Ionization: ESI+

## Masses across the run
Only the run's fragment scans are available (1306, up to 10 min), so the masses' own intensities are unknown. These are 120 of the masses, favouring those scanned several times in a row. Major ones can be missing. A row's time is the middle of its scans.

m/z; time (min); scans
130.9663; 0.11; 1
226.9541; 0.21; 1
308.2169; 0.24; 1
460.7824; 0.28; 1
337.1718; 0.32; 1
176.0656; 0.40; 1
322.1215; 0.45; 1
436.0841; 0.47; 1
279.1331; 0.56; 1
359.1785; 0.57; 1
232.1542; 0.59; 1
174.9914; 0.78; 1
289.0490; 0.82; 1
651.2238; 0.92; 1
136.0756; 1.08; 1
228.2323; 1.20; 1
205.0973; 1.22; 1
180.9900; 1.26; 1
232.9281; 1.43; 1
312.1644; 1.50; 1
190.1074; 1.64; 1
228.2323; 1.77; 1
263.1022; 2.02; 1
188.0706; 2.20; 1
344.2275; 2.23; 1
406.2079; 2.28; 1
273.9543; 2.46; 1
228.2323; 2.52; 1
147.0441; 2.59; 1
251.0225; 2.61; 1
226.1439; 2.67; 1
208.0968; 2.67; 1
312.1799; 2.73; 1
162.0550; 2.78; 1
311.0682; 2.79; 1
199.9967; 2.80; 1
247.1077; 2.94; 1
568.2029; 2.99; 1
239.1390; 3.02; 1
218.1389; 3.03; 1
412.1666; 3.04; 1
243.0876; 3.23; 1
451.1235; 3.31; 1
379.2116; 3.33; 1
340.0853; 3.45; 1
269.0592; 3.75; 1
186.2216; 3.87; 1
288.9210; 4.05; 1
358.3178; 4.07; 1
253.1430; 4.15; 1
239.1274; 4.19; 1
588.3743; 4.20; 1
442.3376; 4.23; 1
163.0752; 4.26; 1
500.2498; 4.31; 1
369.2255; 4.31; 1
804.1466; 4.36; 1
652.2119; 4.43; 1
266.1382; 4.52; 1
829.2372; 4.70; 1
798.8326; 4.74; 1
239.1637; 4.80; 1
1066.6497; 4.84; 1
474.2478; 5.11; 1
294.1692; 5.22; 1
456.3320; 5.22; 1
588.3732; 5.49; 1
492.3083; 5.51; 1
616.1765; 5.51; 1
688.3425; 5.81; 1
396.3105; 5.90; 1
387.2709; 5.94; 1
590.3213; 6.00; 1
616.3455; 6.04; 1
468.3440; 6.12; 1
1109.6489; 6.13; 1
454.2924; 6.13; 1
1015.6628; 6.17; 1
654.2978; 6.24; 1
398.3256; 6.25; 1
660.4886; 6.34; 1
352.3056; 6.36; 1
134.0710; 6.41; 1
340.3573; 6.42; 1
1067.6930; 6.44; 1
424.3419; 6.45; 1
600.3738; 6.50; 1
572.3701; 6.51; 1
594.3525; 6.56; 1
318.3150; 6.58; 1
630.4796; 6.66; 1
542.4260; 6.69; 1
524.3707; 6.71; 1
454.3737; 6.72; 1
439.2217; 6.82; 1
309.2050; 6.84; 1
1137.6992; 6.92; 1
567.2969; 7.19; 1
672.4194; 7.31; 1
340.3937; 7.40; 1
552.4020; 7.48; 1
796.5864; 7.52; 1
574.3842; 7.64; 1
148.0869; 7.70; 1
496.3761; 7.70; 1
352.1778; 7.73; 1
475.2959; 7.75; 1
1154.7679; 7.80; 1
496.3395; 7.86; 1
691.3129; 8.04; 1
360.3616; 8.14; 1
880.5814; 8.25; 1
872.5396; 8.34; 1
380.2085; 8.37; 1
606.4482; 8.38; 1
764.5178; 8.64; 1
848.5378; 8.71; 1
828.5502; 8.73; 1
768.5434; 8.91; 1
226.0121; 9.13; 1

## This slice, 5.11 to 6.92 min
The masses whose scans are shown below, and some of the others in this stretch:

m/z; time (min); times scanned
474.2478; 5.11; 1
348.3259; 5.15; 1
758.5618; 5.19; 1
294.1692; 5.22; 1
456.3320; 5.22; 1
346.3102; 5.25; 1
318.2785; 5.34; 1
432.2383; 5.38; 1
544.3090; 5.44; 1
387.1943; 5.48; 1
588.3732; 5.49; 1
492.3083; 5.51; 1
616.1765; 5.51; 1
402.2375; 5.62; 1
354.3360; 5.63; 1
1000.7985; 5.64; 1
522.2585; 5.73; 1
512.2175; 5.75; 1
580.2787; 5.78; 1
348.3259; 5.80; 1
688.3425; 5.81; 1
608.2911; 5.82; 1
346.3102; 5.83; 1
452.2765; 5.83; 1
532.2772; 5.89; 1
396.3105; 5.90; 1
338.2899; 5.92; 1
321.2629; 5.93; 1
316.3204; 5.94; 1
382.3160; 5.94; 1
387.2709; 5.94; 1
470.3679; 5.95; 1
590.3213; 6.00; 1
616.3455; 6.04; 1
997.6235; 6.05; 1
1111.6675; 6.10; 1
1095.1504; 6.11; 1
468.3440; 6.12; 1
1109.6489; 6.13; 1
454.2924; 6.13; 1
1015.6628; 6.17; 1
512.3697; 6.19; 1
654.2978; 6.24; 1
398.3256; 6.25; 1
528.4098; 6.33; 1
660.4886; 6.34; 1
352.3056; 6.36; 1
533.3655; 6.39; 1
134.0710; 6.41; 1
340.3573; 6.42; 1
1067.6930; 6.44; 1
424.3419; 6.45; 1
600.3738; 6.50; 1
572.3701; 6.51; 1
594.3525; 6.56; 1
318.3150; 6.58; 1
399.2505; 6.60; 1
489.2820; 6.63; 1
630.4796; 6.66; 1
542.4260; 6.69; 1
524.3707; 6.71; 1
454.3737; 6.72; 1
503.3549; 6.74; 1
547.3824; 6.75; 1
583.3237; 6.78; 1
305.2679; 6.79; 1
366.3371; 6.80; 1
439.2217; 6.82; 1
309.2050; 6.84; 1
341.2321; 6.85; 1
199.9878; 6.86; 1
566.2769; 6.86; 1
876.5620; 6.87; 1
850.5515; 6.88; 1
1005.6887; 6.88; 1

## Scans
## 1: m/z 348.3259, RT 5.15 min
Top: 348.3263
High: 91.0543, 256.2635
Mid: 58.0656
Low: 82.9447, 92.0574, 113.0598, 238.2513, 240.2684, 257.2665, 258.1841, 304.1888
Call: Composition C23H42NO+; not identified further. Confidence 1.00. Class: Benzene and substituted derivatives.
Fragment ions:
- 58.0656 C3H8N+
- 91.0543 C7H7+
- 256.2635 C16H34NO+ (loss of C7H8)
- 348.3263 precursor

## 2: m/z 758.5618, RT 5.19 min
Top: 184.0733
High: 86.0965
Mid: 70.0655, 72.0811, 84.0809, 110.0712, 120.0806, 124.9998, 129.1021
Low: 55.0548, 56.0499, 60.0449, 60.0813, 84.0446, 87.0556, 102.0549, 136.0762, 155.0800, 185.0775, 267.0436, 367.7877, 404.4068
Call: By mass alone: 129.1021 C6H13N2O+, 120.0806 C8H10N+, 110.0712 C5H8N3+, 86.0965 C5H12N+, 84.0809 C5H10N+, 72.0811 C4H10N+, 70.0655 C4H8N+. No formula scored well. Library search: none.

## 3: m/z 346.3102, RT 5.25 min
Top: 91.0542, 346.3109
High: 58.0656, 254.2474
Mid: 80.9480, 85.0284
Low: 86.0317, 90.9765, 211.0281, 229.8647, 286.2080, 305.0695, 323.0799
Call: [M]+ of C23H40NO; a weak lead is CC(=O)CCCCCCCCCCCC[N+](C)(C)Cc1ccccc1 or something close to it. Confidence 0.60. Class: Benzene and substituted derivatives.
Fragment ions:
- 58.0656 C3H8N+
- 91.0542 C7H7+
- 254.2474 C16H32NO+ (loss of C7H8)
- 346.3109 precursor

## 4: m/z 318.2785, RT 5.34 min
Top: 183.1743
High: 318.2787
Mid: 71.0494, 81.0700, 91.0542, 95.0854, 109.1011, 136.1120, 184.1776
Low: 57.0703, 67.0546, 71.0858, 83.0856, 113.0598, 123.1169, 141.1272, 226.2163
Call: Composition C21H36NO+; not identified further. Confidence 0.99. Class: Benzene and substituted derivatives.
Fragment ions:
- 71.0494 C4H7O+
- 81.0700 C6H9+
- 91.0542 C7H7+
- 95.0854 C7H11+
- 109.1011 C8H13+
- 136.1120 C9H14N+ (loss of C12H22O)
- 183.1743 C12H23O+ (loss of C9H13N)
- 318.2787 precursor

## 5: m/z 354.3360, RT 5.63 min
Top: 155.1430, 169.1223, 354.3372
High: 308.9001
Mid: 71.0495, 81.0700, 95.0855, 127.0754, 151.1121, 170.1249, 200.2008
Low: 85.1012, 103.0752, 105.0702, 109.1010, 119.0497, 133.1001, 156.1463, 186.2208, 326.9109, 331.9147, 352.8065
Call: Composition C22H44NO2+; not identified further. Confidence 0.99.
Fragment ions:
- 71.0495 C4H7O+
- 81.0700 C6H9+
- 95.0855 C7H11+
- 127.0754 C7H11O2+
- 151.1121 C10H15O+
- 155.1430 C10H19O+ (loss of C12H25NO)
- 169.1223 C10H17O2+ (loss of C12H27N)
- 200.2008 C12H26NO+ (loss of C10H18O)
- 354.3372 precursor

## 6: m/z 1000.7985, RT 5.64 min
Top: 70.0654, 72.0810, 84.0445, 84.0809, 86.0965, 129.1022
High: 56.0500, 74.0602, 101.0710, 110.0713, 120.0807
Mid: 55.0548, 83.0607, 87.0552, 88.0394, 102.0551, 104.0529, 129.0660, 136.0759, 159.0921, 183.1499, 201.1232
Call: By mass alone: 159.0921 C10H11N2+, 136.0759 C8H10NO+, 129.1022 C6H13N2O+, 129.0660 C5H9N2O2+, 120.0807 C8H10N+, 110.0713 C5H8N3+, 102.0551 C4H8NO2+, 101.0710 C4H9N2O+, 88.0394 C3H6NO2+, 86.0965 C5H12N+, 84.0809 C5H10N+, 84.0445 C4H6NO+, 83.0607 C4H7N2+, 74.0602 C3H8NO+, 72.0810 C4H10N+, 70.0654 C4H8N+, 56.0500 C3H6N+, 55.0548 C4H7+. No formula scored well. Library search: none.

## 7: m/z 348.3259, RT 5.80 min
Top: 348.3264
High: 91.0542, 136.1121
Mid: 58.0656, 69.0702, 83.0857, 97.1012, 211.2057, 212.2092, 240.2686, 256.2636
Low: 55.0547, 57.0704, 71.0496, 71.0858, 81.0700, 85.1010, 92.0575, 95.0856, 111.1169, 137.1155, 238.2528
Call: Composition C23H42NO+; not identified further. Confidence 1.00. Class: Benzene and substituted derivatives.
Fragment ions:
- 55.0547 C4H7+
- 57.0704 C4H9+
- 58.0656 C3H8N+
- 69.0702 C5H9+
- 71.0858 C5H11+
- 81.0700 C6H9+
- 83.0857 C6H11+
- 91.0542 C7H7+
- 95.0856 C7H11+
- 97.1012 C7H13+
- 111.1169 C8H15+
- 136.1121 C9H14N+
- 211.2057 C14H27O+ (loss of C9H15N)
- 240.2686 C16H34N+ (loss of C7H8O)
- 256.2636 C16H34NO+ (loss of C7H8)
- 348.3264 precursor

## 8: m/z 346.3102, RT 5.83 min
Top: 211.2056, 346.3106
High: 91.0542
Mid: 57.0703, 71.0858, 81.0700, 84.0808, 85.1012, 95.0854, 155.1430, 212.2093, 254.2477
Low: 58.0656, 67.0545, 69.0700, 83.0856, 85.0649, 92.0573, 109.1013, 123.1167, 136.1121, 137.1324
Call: Ion C23H40NO+, likely [M]+ of C23H40NO; structure open. Confidence 0.76.
Fragment ions:
- 57.0703 C4H9+
- 71.0858 C5H11+
- 81.0700 C6H9+
- 84.0808 C5H10N+
- 85.1012 C6H13+
- 91.0542 C7H7+
- 95.0854 C7H11+
- 155.1430 C10H19O+ (loss of C13H21N)
- 211.2056 C14H27O+ (loss of C9H13N)
- 254.2477 C16H32NO+ (loss of C7H8)
- 346.3106 precursor
Ranked candidates for C23H40NO [M]+:
- CCCCCCCCCC(=O)CCCC[N+](C)(C)Cc1ccccc1 (in silico) (0.19)
- other (0.81)

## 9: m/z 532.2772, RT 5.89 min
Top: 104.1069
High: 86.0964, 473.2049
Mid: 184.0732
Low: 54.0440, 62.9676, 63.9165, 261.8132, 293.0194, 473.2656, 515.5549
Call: Precursor loses C3H9N to 473.2049. By mass alone: 104.1069 C5H14NO+, 86.0964 C5H12N+. No formula scored well. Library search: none.

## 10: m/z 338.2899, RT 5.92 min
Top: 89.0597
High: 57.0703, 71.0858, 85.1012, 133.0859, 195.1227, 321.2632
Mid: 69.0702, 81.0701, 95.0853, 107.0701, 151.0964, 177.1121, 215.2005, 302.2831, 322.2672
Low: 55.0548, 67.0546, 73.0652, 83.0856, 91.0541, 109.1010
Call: Ion C17H40NO5+, likely [M+NH4]+ of C17H36O5; structure open. Confidence 0.99. Class: Organooxygen compounds.
Fragment ions:
- 57.0703 C4H9+
- 69.0702 C5H9+
- 71.0858 C5H11+
- 81.0701 C6H9+
- 85.1012 C6H13+
- 95.0853 C7H11+
- 107.0701 C4H11O3+
- 151.0964 C6H15O4+ (loss of C11H25NO)
- 195.1227 C8H19O5+ (loss of C9H21N)
- 321.2632 C17H37O5+ (loss of NH3)
Ranked candidates for C17H36O5 [M+NH4]+:
- 2-[2-[2-(2-nonoxyethoxy)ethoxy]ethoxy]ethanol, CCCCCCCCCOCCOCCOCCOCCO (0.29)
- 2-[2-[2-[2-(7-methyloctoxy)ethoxy]ethoxy]ethoxy]ethanol, CC(C)CCCCCCOCCOCCOCCOCCO (0.18)
- 2-[2-[2-[2-(6-methyloctoxy)ethoxy]ethoxy]ethoxy]ethanol, CCC(C)CCCCCOCCOCCOCCOCCO (0.09)
- other (0.44)

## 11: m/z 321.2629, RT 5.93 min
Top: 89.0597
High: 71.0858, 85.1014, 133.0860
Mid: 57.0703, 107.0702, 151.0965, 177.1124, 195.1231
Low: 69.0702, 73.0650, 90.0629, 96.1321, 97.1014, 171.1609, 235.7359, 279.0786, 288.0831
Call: Comes out with scan 10, and together they fit one molecule, C17H36O5, as [M+NH4]+ there and [M+H]+ here. That would make the ion C17H37O5+.
Fragment ions:
- 57.0703 C4H9+
- 71.0858 C5H11+
- 85.1014 C6H13+
- 107.0702 C4H11O3+
- 151.0965 C6H15O4+ (loss of C11H22O)
- 195.1231 C8H19O5+ (loss of C9H18)

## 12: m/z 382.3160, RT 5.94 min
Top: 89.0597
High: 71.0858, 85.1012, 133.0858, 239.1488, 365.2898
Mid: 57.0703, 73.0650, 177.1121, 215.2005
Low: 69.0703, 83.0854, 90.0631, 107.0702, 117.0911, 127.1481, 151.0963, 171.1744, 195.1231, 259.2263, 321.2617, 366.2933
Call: [M+NH4]+ of C19H40O6; a weak lead is 3,6,9,12,15-Pentaoxatetracosan-1-ol, CCCCCCCCCOCCOCCOCCOCCOCCO or something close to it. Confidence 0.51. Class: Organooxygen compounds.
Fragment ions:
- 57.0703 C4H9+
- 71.0858 C5H11+
- 73.0650 C4H9O+
- 85.1012 C6H13+
- 89.0597 C4H9O2+
- 133.0858 C6H13O3+
- 177.1121 C8H17O4+
- 239.1488 C10H23O6+ (loss of C9H21N)
- 365.2898 C19H41O6+ (loss of NH3)
Ranked candidates for C19H40O6 [M+NH4]+:
- 3,6,9,12,15-Pentaoxatetracosan-1-ol, CCCCCCCCCOCCOCCOCCOCCOCCO (0.37)
- CCC(C)CCCCCOCCOCCOCCOCCOCCO (0.07)
- CCCCCCC(C)COCCOCCOCCOCCOCCO (0.07)
- CCCC(C)CCCCOCCOCCOCCOCCOCCO (0.05)
- CCCCCC(C)CCOCCOCCOCCOCCOCCO (0.05)
- other (0.39)

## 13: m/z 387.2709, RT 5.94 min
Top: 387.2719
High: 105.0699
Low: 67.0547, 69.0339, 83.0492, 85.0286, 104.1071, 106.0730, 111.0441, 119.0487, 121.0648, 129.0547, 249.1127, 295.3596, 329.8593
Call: Elutes with scan 12, and the two masses fit one molecule, C19H40O6, as [M+NH4]+ there and [M+Na]+ here. Going by this scan only: By mass alone: 121.0648 C8H9O+, 111.0441 C6H7O2+, 105.0699 C8H9+, 104.1071 C5H14NO+. No formula scored well. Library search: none.

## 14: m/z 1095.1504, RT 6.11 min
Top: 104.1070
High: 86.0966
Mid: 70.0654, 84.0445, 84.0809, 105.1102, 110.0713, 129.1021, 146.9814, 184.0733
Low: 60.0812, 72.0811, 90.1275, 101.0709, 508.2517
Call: By mass alone: 129.1021 C6H13N2O+, 110.0713 C5H8N3+, 104.1070 C5H14NO+, 86.0966 C5H12N+, 84.0809 C5H10N+, 84.0445 C4H6NO+, 70.0654 C4H8N+. No formula scored well. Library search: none.

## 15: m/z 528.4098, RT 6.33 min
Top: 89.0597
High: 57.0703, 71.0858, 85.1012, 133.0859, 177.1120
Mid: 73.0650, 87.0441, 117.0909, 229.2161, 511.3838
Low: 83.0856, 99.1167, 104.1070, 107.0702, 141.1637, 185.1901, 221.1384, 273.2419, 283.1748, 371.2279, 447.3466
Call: [M+NH4]+ of C26H54O9; probably CCCCCCCCCCOCCOCCOCCOCCOCCOCCOCCOCCO or a near isomer. Confidence 0.71. Class: Organooxygen compounds.
Fragment ions:
- 57.0703 C4H9+
- 71.0858 C5H11+
- 73.0650 C4H9O+
- 85.1012 C6H13+
- 87.0441 C4H7O2+
- 89.0597 C4H9O2+
- 117.0909 C6H13O2+
- 133.0859 C6H13O3+
- 177.1120 C8H17O4+
- 229.2161 C14H29O2+
- 511.3838 C26H55O9+ (loss of NH3)

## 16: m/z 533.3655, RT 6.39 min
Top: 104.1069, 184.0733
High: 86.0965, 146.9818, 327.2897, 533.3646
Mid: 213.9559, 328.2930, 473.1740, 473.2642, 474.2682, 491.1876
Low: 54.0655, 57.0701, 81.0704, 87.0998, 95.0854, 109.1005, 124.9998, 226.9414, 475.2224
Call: Appears at about the same time as scan 15, and together they fit one molecule, C26H54O9, as [M+NH4]+ there and [M+Na]+ here. Without that clue: By mass alone: 104.1069 C5H14NO+, 86.0965 C5H12N+. No formula scored well. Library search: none.

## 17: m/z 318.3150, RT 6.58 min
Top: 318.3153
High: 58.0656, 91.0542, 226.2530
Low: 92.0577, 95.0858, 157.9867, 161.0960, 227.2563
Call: [M]+ of C22H40N; probably Benzalkonium, CCCCCCCCCCCCC[N+](C)(C)Cc1ccccc1 or a near isomer. Confidence 0.79. Class: Benzene and substituted derivatives.
Fragment ions:
- 58.0656 C3H8N+
- 91.0542 C7H7+
- 226.2530 C15H32N+ (loss of C7H8)
- 318.3153 precursor

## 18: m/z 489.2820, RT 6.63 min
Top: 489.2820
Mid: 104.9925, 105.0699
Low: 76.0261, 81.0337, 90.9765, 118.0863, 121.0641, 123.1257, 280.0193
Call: Ion C26H42NaO7+, likely [M+Na]+ of C26H42O7; structure open. Another ion of the same compound would help confirm this. Confidence 0.89.
Fragment ions:
- 81.0337 C5H5O+
- 105.0699 C8H9+
- 121.0641 C8H9O+
- 489.2820 precursor

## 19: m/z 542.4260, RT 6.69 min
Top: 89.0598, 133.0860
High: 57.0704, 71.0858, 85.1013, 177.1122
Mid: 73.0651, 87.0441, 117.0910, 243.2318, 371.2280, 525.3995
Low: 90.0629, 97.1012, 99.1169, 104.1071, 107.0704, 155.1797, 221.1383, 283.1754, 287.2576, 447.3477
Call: [M+NH4]+ of C27H56O9; a weak lead is CCCCCCCCCCCOCCOCCOCCOCCOCCOCCOCCOCCO or something close to it. Confidence 0.61. Class: Organooxygen compounds.
Fragment ions:
- 57.0704 C4H9+
- 71.0858 C5H11+
- 73.0651 C4H9O+
- 85.1013 C6H13+
- 87.0441 C4H7O2+
- 89.0598 C4H9O2+
- 117.0910 C6H13O2+
- 133.0860 C6H13O3+
- 177.1122 C8H17O4+
- 243.2318 C15H31O2+
- 371.2280 C16H35O9+ (loss of C11H25N)
- 525.3995 C27H57O9+ (loss of NH3)

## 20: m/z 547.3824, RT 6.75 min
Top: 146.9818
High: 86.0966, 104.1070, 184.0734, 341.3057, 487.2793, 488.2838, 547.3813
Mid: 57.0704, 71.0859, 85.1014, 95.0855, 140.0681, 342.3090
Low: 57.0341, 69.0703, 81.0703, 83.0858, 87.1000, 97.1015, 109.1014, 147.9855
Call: Comes out with scan 19, and together they fit one molecule, C27H56O9, as [M+NH4]+ there and [M+Na]+ here. Going by this scan only: By mass alone: 104.1070 C5H14NO+, 95.0855 C7H11+, 86.0966 C5H12N+, 85.1014 C6H13+, 71.0859 C5H11+, 57.0704 C4H9+. No formula scored well. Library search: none.

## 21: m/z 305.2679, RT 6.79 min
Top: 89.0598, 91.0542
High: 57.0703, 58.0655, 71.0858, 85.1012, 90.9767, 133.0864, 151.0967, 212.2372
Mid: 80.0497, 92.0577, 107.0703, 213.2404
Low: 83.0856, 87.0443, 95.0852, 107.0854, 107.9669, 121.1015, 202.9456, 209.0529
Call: [M+H]+ of C17H36O4; a weak lead is 2-[2-(2-undecoxyethoxy)ethoxy]ethanol, CCCCCCCCCCCOCCOCCOCCO or something close to it. Confidence 0.64. Class: Organooxygen compounds.
Fragment ions:
- 57.0703 C4H9+
- 71.0858 C5H11+
- 85.1012 C6H13+
- 91.0542 C7H7+
- 107.0703 C4H11O3+ (loss of C13H26O)
- 151.0967 C6H15O4+ (loss of C11H22)

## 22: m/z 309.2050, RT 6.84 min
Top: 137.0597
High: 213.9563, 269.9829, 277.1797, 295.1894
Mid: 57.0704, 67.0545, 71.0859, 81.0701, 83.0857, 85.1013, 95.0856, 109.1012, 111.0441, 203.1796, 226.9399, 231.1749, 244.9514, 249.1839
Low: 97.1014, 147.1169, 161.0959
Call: Ion C18H29O4+, likely [M+H]+ of C18H28O4; structure open. A better scan would help confirm this. Confidence 0.72.
Fragment ions:
- 57.0704 C4H9+
- 67.0545 C5H7+
- 71.0859 C5H11+
- 81.0701 C6H9+
- 83.0857 C6H11+
- 85.1013 C6H13+
- 95.0856 C7H11+
- 109.1012 C8H13+
- 111.0441 C6H7O2+ (loss of C12H22O2)
- 137.0597 C8H9O2+ (loss of C10H20O2)
- 203.1796 C15H23+ (loss of C3H6O4)
- 231.1749 C16H23O+ (loss of C2H6O3)
- 277.1797 C17H25O3+ (loss of CH4O)
- 295.1894 C17H27O4+ (loss of CH2)

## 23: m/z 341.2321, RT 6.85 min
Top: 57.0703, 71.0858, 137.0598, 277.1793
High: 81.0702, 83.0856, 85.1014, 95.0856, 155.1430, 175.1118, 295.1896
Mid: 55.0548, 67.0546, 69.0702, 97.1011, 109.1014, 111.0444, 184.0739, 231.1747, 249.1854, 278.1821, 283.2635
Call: Tentative composition C19H33O5+. Confidence 0.53.
Fragment ions:
- 55.0548 C4H7+
- 57.0703 C4H9+
- 67.0546 C5H7+
- 69.0702 C5H9+
- 71.0858 C5H11+
- 81.0702 C6H9+
- 83.0856 C6H11+
- 85.1014 C6H13+
- 95.0856 C7H11+
- 97.1011 C7H13+
- 109.1014 C8H13+
- 111.0444 C6H7O2+
- 137.0598 C8H9O2+
- 155.1430 C10H19O+ (loss of C9H14O4)
- 175.1118 C12H15O+
- 231.1747 C16H23O+
- 249.1854 C16H25O2+ (loss of C3H8O3)
- 277.1793 C17H25O3+
- 295.1896 C17H27O4+ (loss of C2H6O)

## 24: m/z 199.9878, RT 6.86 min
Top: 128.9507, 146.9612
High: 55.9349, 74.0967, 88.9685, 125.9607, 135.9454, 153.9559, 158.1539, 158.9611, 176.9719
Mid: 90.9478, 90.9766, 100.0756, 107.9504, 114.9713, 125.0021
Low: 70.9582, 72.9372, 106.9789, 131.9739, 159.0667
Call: Likely inorganic or metal-containing ion. Confidence 0.80.

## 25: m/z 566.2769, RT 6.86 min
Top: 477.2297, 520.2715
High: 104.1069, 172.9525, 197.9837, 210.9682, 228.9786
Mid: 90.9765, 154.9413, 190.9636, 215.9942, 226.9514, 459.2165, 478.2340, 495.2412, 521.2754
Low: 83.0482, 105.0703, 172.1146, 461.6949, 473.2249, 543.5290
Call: Precursor loses CH2O2 to 520.2715. By mass alone: 104.1069 C5H14NO+. No formula scored well. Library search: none.

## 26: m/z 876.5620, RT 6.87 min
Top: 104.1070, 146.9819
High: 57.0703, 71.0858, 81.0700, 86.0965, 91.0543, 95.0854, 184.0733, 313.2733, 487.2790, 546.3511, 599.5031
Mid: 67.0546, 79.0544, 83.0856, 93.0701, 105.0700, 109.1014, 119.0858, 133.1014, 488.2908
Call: Tentative composition C43H83NNaO15+. Another ion of the same compound would help confirm this. Confidence 0.53.
Fragment ions:
- 57.0703 C4H9+
- 67.0546 C5H7+
- 71.0858 C5H11+
- 79.0544 C6H7+
- 81.0700 C6H9+
- 83.0856 C6H11+
- 86.0965 C5H12N+
- 91.0543 C7H7+
- 93.0701 C7H9+
- 95.0854 C7H11+
- 104.1070 C5H14NO+
- 105.0700 C8H9+
- 109.1014 C8H13+
- 119.0858 C9H11+
- 133.1014 C10H13+
- 313.2733 C19H37O3+
- 599.5031 C37H68NaO4+

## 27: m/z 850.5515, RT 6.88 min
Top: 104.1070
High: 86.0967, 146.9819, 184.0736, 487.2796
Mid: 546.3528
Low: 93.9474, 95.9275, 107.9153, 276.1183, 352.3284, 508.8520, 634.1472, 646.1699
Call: By mass alone: 104.1070 C5H14NO+, 86.0967 C5H12N+. No formula scored well. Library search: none.

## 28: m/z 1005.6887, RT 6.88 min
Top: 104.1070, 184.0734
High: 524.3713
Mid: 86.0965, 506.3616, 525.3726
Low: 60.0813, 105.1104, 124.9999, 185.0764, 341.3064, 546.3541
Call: By mass alone: 104.1070 C5H14NO+, 86.0965 C5H12N+. No formula scored well. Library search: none.

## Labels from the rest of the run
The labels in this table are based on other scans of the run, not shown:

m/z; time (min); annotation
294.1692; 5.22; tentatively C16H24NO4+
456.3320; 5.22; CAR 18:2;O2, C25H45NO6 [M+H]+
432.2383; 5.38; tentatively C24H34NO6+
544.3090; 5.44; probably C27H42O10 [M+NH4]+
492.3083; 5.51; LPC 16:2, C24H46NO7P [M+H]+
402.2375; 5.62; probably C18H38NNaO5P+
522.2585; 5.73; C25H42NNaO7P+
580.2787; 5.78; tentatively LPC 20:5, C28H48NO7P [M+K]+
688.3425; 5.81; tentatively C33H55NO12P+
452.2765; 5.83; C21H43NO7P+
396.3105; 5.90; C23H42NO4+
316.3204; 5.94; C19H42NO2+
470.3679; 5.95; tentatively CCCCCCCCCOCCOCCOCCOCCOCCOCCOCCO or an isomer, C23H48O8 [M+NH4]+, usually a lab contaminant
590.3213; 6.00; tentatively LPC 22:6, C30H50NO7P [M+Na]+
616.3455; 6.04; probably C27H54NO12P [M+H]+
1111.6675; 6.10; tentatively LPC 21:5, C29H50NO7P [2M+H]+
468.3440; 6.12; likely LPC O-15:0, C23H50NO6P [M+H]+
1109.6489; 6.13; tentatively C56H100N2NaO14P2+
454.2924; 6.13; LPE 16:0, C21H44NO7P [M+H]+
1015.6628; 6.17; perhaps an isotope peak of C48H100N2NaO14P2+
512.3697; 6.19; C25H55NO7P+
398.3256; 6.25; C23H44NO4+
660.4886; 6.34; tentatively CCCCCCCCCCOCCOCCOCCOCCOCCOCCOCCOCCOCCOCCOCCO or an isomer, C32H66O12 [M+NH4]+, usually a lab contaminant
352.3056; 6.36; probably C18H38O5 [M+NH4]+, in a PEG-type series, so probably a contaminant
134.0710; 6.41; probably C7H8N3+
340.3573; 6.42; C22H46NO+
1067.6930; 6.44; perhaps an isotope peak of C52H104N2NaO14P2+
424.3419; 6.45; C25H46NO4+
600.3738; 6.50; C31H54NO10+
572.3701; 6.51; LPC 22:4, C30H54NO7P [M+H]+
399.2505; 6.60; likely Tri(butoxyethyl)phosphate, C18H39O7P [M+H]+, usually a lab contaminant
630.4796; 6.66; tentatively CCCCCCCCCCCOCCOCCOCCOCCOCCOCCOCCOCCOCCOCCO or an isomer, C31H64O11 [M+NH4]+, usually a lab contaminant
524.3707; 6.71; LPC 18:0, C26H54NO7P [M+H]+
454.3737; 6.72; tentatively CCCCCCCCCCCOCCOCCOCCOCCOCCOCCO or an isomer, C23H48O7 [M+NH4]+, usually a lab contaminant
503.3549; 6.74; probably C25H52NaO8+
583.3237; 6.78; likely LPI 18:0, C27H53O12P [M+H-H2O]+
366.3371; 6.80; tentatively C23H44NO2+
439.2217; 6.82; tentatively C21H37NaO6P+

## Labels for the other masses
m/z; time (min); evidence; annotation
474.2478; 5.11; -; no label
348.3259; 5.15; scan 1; C23H42NO+
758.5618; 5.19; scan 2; no label
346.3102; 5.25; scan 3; tentatively CC(=O)CCCCCCCCCCCC[N+](C)(C)Cc1ccccc1 or an isomer, C23H40NO [M]+, usually a lab contaminant
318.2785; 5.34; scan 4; C21H36NO+
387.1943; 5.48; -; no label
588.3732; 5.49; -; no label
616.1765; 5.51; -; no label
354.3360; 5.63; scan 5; C22H44NO2+
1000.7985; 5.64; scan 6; no label
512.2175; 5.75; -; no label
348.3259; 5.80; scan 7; C23H42NO+
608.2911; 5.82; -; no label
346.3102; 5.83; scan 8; probably C23H40NO [M]+
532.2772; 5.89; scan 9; no label
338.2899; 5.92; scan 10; probably C17H36O5 [M+NH4]+, in a PEG-type series, so probably a contaminant
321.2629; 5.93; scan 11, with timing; probably [M+H]+ of the molecule that gives 338.2899 (C17H36O5), in a PEG-type series, so probably a contaminant
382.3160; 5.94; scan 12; tentatively 3,6,9,12,15-Pentaoxatetracosan-1-ol or an isomer, C19H40O6 [M+NH4]+, usually a lab contaminant
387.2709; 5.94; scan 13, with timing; probably [M+Na]+ of the molecule that gives 382.3160 (tentatively 3,6,9,12,15-Pentaoxatetracosan-1-ol or an isomer), usually a lab contaminant
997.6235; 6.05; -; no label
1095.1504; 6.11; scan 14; no label
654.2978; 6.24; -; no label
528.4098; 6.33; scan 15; likely CCCCCCCCCCOCCOCCOCCOCCOCCOCCOCCOCCO or an isomer, C26H54O9 [M+NH4]+, usually a lab contaminant
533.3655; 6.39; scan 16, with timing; probably [M+Na]+ of the molecule that gives 528.4098 (likely CCCCCCCCCCOCCOCCOCCOCCOCCOCCOCCOCCO or an isomer), usually a lab contaminant
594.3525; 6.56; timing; probably [M+Na]+ of the molecule that gives 572.3701 (LPC 22:4)
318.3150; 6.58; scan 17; likely Benzalkonium or an isomer, C22H40N [M]+, usually a lab contaminant
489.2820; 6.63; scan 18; probably C26H42O7 [M+Na]+
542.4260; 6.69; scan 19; tentatively CCCCCCCCCCCOCCOCCOCCOCCOCCOCCOCCOCCO or an isomer, C27H56O9 [M+NH4]+, usually a lab contaminant
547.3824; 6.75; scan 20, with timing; probably [M+Na]+ of the molecule that gives 542.4260 (tentatively CCCCCCCCCCCOCCOCCOCCOCCOCCOCCOCCOCCO or an isomer), usually a lab contaminant
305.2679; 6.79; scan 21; tentatively 2-[2-(2-undecoxyethoxy)ethoxy]ethanol or an isomer, C17H36O4 [M+H]+, usually a lab contaminant
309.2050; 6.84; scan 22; probably C18H28O4 [M+H]+
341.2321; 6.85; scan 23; tentatively C19H33O5+
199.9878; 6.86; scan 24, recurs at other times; probably an inorganic or metal-containing ion (perhaps background, or a peak's tail)
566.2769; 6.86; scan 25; no label
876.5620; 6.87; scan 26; tentatively C43H83NNaO15+
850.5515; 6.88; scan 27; no label
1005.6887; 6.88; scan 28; no label

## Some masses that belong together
- At 5.92 min, 2 masses probably come from one molecule, C17H36O5, in a PEG-type series, so probably a contaminant: 338.2899 [M+NH4]+ and 321.2629 [M+H]+.
- At 5.94 min, 2 masses probably come from one molecule, tentatively 3,6,9,12,15-Pentaoxatetracosan-1-ol or an isomer (C19H40O6), usually a lab contaminant: 382.3160 [M+NH4]+ and 387.2709 [M+Na]+.
- At 6.33 min, 2 masses probably come from one molecule, likely CCCCCCCCCCOCCOCCOCCOCCOCCOCCOCCOCCO or an isomer (C26H54O9), usually a lab contaminant: 528.4098 [M+NH4]+ and 533.3655 [M+Na]+.
- At 6.51 min, 2 masses probably come from one molecule, LPC 22:4 (C30H54NO7P): 572.3701 [M+H]+ and 594.3525 [M+Na]+.
- At 6.69 min, 2 masses probably come from one molecule, tentatively CCCCCCCCCCCOCCOCCOCCOCCOCCOCCOCCOCCO or an isomer (C27H56O9), usually a lab contaminant: 542.4260 [M+NH4]+ and 547.3824 [M+Na]+.